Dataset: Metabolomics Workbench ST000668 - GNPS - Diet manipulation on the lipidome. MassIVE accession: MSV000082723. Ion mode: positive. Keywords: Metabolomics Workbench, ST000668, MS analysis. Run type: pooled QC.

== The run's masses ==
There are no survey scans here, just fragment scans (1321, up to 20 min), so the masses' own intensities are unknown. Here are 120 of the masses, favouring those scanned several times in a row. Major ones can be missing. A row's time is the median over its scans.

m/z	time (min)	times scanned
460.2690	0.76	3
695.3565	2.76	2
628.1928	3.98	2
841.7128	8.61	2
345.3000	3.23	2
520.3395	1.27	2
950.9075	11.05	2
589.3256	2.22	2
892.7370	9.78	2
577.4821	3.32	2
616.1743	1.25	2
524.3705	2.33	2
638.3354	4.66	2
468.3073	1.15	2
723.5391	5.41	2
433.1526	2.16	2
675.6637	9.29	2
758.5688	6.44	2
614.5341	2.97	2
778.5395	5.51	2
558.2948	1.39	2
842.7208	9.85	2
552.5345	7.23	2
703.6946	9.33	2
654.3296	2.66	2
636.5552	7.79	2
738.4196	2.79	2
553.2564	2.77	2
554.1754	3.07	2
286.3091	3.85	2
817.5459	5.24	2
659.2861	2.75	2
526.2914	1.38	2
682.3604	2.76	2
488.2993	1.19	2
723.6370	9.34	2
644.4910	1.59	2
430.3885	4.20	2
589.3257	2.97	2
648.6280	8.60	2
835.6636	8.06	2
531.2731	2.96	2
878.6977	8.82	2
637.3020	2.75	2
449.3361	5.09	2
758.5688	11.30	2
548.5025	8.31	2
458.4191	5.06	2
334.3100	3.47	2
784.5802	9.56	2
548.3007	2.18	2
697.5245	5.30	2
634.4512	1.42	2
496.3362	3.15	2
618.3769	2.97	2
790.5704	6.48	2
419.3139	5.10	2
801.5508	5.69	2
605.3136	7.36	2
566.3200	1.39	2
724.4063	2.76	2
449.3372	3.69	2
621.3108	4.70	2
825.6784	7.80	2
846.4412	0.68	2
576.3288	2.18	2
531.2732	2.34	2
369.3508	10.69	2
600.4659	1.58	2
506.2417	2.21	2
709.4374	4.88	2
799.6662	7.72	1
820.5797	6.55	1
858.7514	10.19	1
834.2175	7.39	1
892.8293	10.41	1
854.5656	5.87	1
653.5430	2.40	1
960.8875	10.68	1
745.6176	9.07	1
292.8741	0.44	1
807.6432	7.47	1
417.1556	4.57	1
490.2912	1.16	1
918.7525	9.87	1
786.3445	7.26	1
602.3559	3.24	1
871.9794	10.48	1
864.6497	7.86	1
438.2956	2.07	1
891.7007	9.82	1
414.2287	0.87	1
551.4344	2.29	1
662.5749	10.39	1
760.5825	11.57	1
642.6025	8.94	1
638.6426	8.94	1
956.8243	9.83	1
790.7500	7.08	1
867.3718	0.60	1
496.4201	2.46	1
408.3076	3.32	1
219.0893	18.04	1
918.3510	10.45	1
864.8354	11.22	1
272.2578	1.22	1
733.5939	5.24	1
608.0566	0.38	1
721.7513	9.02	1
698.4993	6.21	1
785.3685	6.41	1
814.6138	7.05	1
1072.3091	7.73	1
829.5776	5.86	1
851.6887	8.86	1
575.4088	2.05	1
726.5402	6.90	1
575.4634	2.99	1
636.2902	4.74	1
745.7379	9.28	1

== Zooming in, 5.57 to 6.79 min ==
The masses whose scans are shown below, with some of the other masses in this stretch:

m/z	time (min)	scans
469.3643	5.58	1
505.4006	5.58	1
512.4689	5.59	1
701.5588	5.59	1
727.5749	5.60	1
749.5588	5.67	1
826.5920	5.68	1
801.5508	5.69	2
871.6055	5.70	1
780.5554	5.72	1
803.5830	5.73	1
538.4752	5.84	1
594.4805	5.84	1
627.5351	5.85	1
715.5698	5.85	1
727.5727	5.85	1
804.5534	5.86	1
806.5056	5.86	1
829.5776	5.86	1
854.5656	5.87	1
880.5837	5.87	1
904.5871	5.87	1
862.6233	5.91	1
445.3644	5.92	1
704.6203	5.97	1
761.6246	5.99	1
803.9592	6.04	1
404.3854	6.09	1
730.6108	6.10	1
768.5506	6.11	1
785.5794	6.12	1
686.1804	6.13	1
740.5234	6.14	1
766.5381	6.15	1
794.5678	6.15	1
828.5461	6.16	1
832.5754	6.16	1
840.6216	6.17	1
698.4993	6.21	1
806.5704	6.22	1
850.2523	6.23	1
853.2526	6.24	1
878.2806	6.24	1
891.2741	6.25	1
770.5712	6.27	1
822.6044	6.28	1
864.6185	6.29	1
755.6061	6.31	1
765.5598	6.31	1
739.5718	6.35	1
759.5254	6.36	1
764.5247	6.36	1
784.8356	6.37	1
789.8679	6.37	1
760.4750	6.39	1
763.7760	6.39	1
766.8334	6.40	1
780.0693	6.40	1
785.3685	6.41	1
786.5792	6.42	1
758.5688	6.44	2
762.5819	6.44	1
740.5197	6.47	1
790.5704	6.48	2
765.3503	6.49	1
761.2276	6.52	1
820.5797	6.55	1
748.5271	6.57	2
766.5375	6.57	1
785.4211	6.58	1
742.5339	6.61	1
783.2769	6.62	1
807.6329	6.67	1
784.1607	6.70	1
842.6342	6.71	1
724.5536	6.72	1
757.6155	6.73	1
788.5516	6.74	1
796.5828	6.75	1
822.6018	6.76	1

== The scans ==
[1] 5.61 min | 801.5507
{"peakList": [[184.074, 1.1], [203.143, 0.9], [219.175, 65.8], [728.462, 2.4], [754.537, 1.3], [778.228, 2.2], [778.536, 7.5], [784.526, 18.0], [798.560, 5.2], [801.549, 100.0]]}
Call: Tentatively Irganox 3114, CC(C)(C)c1cc(Cn2c(=O)n(Cc3cc(C(C)(C)C)c(O)c(C(C)(C)C)c3)c(=O)n(Cc3cc(C(C)(C)C)c(O)c(C(C)(C)C)c3)c2=O)cc(C(C)(C)C)c1O (C48H69N3O6, [M+NH4]+). (p = 0.64).
Ranked candidates for C48H69N3O6 [M+NH4]+:
  Irganox 3114, CC(C)(C)c1cc(Cn2c(=O)n(Cc3cc(C(C)(C)C)c(O)c(C(C)(C)C)c3)c(=O)n(Cc3cc(C(C)(C)C)c(O)c(C(C)(C)C)c3)c2=O)cc(C(C)(C)C)c1O 64%
  something else 36%

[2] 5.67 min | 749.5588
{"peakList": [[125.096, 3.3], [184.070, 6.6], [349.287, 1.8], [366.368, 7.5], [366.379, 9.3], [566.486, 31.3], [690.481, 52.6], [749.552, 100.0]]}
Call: Ion C41H79N2NaO6P+, likely [M+Na]+ of C41H79N2O6P; structure open. (p = 0.97) Likely class: Sphingolipids.

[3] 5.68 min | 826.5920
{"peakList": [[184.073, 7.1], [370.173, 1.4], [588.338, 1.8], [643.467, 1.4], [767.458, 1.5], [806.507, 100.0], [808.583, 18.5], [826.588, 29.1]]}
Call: Ion formula probably C46H85NO9P+. This ion alone may not settle the call. Some main peaks are unassigned, so the spectrum may be mixed.

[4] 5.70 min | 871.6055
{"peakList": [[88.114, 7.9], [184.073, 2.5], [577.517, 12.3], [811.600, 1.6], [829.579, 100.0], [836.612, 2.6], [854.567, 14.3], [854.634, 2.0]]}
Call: Ion formula probably C43H88N2O13P+. This ion alone may not settle the call. (p = 0.51)

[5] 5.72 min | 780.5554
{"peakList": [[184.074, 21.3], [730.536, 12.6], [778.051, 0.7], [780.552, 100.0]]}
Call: Ion C44H79NO8P+, likely [M+H]+ of C44H78NO8P; structure open. (p = 0.81)

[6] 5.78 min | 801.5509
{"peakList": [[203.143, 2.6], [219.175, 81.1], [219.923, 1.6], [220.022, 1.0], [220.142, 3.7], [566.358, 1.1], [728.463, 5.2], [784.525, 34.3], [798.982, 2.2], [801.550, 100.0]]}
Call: Tentatively Irganox 3114, CC(C)(C)c1cc(Cn2c(=O)n(Cc3cc(C(C)(C)C)c(O)c(C(C)(C)C)c3)c(=O)n(Cc3cc(C(C)(C)C)c(O)c(C(C)(C)C)c3)c2=O)cc(C(C)(C)C)c1O (C48H69N3O6, [M+NH4]+). (p = 0.66).
Ranked candidates for C48H69N3O6 [M+NH4]+:
  Irganox 3114, CC(C)(C)c1cc(Cn2c(=O)n(Cc3cc(C(C)(C)C)c(O)c(C(C)(C)C)c3)c(=O)n(Cc3cc(C(C)(C)C)c(O)c(C(C)(C)C)c3)c2=O)cc(C(C)(C)C)c1O 66%
  something else 34%

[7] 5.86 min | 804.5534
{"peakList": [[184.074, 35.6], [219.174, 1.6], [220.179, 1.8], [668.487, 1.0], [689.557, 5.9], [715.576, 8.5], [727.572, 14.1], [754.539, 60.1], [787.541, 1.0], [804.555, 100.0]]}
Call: PC 38:7, C46H78NO8P, [M+H]+; phosphatidylcholine by its class-specific fragments.

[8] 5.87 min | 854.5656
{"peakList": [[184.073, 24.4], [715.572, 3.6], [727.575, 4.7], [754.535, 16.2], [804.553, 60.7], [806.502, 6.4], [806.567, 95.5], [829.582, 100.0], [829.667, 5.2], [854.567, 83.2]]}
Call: Ion formula probably C50H81NO8P+. A better scan would help confirm this.

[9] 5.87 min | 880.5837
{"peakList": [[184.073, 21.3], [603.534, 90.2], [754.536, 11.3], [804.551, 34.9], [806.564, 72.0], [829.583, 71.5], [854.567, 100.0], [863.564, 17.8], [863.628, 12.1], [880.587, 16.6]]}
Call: Ion formula probably C45H87NO13P+. A better scan would help confirm this.

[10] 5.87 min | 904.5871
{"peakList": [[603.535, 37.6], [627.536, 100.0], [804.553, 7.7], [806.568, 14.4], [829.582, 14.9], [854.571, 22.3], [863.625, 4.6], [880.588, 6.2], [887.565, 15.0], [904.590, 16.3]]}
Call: Ion formula C47H87NO13P+; adduct and structure open. (p = 0.99)

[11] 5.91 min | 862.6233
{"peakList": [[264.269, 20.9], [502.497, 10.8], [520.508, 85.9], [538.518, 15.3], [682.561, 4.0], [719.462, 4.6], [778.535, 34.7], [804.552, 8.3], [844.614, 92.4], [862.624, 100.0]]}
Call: Tentatively the lipid Hex2Cer 34:1;O2 (C46H87NO13, [M+H]+). (p = 0.66)

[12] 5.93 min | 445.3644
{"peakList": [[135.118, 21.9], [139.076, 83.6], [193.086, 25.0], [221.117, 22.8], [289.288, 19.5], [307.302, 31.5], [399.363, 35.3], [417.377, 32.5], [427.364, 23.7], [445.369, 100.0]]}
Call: Ion formula C29H49O3+; adduct and structure open. A better scan would help confirm this.

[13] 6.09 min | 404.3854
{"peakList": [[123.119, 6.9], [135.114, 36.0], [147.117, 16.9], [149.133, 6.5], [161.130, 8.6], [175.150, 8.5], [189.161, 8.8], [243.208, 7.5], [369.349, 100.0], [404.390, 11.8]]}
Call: Losses from the precursor: H2O + NH3 to 369.349. Low-mass fragments fit 149.133 C11H17+, 147.117 C11H15+.

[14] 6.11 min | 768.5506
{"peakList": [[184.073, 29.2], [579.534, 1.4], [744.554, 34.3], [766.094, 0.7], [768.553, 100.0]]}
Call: Ion formula probably C43H79NO8P+.

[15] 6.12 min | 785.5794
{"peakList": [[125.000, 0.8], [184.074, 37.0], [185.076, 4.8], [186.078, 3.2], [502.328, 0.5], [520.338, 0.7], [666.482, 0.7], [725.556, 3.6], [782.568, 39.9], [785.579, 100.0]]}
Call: Ion formula probably C43H82N2O8P+. This ion alone may not settle the call.

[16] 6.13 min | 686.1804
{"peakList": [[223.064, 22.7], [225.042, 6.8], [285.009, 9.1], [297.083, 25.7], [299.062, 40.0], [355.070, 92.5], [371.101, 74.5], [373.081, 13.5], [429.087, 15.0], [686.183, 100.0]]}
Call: Reads as siloxane background ion. (p = 0.95)

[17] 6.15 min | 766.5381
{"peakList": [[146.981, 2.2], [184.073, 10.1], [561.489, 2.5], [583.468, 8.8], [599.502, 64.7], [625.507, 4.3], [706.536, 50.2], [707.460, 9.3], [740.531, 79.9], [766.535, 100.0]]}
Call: Ion formula probably C43H77NO8P+.

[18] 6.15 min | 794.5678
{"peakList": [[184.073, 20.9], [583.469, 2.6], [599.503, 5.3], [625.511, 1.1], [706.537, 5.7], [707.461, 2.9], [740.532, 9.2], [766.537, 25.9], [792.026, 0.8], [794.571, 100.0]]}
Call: Ion formula probably C45H81NO8P+. (p = 0.80)

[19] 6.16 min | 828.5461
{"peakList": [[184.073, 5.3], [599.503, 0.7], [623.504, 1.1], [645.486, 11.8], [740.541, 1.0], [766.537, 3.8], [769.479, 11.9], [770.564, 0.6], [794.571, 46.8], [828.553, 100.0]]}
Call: Ion formula probably C46H80NNaO8P+. A better scan would help confirm this.

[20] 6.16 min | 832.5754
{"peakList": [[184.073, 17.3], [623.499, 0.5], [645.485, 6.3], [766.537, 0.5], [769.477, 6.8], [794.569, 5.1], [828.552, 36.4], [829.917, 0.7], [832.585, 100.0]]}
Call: Ion formula probably C48H83NO8P+.

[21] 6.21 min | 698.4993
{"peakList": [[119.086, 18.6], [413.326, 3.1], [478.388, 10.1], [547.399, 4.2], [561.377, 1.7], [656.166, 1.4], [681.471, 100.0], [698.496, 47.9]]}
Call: Ion formula probably C42H68NO7+. (p = 0.58).
Ranked candidates for C42H64O7 [M+NH4]+:
  CCCCCCCCCCCCCCCCCC(=O)OCC(O)C1OC(c2ccc(C)c(C)c2)OC2COC(c3ccc(C)c(C)c3)OC21 14%
  something else 86%

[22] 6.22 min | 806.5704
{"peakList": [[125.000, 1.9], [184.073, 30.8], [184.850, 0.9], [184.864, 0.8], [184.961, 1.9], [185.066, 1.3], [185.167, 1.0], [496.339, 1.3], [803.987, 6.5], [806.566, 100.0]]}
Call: PC 38:6, C46H80NO8P, [M+H]+; phosphatidylcholine by its class-specific fragments.

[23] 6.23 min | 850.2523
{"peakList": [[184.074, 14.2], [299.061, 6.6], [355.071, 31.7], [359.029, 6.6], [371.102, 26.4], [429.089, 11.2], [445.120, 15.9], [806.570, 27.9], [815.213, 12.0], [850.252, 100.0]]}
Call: Reads as siloxane background ion. (p = 0.95)

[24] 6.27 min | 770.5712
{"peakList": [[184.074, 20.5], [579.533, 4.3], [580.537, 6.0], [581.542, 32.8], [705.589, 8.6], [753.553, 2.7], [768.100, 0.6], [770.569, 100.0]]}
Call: Ion formula probably C43H81NO8P+. A better scan would help confirm this. (p = 0.76)

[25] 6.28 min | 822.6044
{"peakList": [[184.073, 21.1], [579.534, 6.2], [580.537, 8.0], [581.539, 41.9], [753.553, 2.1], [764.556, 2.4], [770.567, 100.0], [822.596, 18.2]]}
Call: Ion formula probably C47H85NO8P+. A better scan would help confirm this. (p = 0.71)

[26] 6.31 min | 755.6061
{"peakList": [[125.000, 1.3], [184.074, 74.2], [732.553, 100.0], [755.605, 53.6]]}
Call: Ion formula probably C43H84N2O6P+. A better scan would help confirm this.

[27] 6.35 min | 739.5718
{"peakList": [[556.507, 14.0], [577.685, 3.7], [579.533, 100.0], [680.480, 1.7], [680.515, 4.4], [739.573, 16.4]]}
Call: Ion formula probably C40H81N2NaO6P+. A better scan would help confirm this.

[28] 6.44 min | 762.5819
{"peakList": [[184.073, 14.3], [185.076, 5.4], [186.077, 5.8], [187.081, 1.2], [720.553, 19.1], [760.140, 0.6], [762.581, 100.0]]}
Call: Ion formula probably C43H82NNaO6P+. This ion alone may not settle the call.

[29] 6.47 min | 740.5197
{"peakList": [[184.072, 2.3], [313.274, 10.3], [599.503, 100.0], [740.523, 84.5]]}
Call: Ion formula C41H75NO8P+; adduct and structure open. (p = 0.98)

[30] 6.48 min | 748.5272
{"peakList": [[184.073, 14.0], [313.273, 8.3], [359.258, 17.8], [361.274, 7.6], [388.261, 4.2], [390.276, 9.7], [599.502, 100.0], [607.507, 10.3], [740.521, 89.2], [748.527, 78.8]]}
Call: Ion formula C43H75NO7P+; adduct and structure open. (p = 0.94) Likely class: Glycerophospholipids. A better scan would help confirm this.

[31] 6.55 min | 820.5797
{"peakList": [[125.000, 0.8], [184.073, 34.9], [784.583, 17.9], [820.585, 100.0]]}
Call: Ion C47H83NO8P+, likely [M+H]+ of C47H82NO8P; structure open. (p = 0.77)

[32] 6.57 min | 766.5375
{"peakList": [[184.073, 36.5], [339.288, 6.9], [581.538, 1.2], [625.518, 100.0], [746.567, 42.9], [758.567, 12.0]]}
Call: Ion formula C43H77NO8P+; adduct and structure open. (p = 0.98) Likely class: Glycerophospholipids.

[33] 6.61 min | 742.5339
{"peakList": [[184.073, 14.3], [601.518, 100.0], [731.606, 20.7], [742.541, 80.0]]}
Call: Ion formula probably C41H77NO8P+. (p = 0.81)

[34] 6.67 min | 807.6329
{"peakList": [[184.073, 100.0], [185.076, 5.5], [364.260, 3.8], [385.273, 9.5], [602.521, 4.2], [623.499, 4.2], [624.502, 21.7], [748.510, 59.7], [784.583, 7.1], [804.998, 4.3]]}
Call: Tentatively the lipid SM 42:5;O2 (C47H87N2O6P, [M+H]+). (p = 0.63)

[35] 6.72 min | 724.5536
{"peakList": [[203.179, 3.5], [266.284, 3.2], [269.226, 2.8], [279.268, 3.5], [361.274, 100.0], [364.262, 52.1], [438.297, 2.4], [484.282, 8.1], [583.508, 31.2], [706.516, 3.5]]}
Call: Ranked ion formulas (unconfirmed): C45H74NO6+ 0.09.

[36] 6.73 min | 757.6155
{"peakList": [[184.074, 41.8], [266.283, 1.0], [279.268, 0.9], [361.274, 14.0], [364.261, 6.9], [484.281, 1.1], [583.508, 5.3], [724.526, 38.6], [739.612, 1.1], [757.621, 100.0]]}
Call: Ion C43H86N2O6P+, likely [M+H]+ of C43H85N2O6P; structure open. (p = 0.92)

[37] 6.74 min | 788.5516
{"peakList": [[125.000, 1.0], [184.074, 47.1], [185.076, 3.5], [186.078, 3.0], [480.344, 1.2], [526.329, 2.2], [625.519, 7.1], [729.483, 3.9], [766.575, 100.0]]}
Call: Ion formula probably C44H80NNaO7P+. This ion alone may not settle the call.

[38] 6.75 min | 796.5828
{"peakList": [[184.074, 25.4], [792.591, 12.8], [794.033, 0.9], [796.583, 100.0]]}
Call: Ion C45H83NO8P+, likely [M+H]+ of C45H82NO8P; structure open. (p = 0.88) Likely class: Glycerophospholipids.

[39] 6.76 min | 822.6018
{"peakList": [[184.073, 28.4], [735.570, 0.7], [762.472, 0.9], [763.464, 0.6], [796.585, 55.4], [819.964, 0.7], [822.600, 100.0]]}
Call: Ion formula probably C47H85NO8P+. (p = 0.72)

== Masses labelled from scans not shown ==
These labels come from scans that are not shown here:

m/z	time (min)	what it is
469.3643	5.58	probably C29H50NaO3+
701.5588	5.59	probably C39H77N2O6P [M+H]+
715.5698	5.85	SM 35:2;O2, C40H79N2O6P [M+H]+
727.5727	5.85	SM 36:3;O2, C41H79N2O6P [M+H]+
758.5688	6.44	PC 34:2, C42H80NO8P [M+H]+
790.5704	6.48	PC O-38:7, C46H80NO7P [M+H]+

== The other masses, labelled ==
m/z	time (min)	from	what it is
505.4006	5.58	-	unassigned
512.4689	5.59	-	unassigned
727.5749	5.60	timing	probably [M+H]+ of the molecule that gives 749.5588 (C41H79N2O6P)
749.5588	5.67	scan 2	probably C41H79N2O6P [M+Na]+
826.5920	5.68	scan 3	tentatively C46H85NO9P+ (the spectrum may be mixed)
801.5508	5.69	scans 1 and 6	tentatively Irganox 3114, C48H69N3O6 [M+NH4]+, usually a lab contaminant
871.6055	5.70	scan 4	tentatively C43H88N2O13P+
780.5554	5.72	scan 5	probably C44H78NO8P [M+H]+
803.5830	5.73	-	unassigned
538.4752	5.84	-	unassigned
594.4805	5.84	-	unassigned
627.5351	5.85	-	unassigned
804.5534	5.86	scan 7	PC 38:7, C46H78NO8P [M+H]+
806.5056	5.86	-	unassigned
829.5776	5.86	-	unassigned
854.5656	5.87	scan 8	tentatively C50H81NO8P+
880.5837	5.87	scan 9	tentatively C45H87NO13P+
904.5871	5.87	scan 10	C47H87NO13P+
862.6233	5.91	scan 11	tentatively Hex2Cer 34:1;O2, C46H87NO13 [M+H]+
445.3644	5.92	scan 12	probably C29H49O3+
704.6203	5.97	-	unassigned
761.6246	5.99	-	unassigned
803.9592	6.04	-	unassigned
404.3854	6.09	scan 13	unassigned
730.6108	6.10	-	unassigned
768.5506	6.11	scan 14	tentatively C43H79NO8P+
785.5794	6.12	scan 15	tentatively C43H82N2O8P+
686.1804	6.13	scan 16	probably a siloxane background ion
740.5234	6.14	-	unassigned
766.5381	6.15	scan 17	tentatively C43H77NO8P+
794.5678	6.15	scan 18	tentatively C45H81NO8P+
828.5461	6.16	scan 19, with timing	probably [M+Na]+ of the molecule that gives 806.5704 (PC 38:6)
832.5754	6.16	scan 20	tentatively C48H83NO8P+
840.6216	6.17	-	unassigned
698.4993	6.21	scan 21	tentatively C42H68NO7+
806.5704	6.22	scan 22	PC 38:6, C46H80NO8P [M+H]+
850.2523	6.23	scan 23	probably a siloxane background ion
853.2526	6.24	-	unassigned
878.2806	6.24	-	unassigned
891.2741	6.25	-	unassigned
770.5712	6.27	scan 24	tentatively C43H81NO8P+
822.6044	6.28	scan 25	tentatively C47H85NO8P+
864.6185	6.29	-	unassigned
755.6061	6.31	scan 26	tentatively C43H84N2O6P+
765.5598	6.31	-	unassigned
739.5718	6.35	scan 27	tentatively C40H81N2NaO6P+
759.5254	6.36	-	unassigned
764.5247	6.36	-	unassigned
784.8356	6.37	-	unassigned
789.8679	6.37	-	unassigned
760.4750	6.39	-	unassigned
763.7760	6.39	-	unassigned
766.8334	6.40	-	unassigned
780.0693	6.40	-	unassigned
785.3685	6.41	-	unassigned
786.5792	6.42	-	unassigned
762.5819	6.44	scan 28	tentatively C43H82NNaO6P+
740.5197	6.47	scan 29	C41H75NO8P+
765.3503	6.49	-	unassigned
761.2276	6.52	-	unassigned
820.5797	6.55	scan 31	probably C47H82NO8P [M+H]+
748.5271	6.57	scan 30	probably C43H75NO7P+
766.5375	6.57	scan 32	C43H77NO8P+
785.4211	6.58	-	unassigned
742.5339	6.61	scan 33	tentatively C41H77NO8P+
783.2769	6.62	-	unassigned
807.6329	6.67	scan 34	tentatively SM 42:5;O2, C47H87N2O6P [M+H]+
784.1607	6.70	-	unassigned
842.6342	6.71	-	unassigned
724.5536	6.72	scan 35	unassigned
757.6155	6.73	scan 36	probably C43H85N2O6P [M+H]+
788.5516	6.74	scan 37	tentatively C44H80NNaO7P+
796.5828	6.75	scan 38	probably C45H82NO8P [M+H]+
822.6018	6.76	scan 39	tentatively C47H85NO8P+

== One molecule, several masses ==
- At 5.67 min, 2 masses probably come from one molecule, C41H79N2O6P: 749.5588 [M+Na]+ and 727.5749 [M+H]+.
- At 6.22 min, 2 masses probably come from one molecule, PC 38:6 (C46H80NO8P): 806.5704 [M+H]+ and 828.5461 [M+Na]+.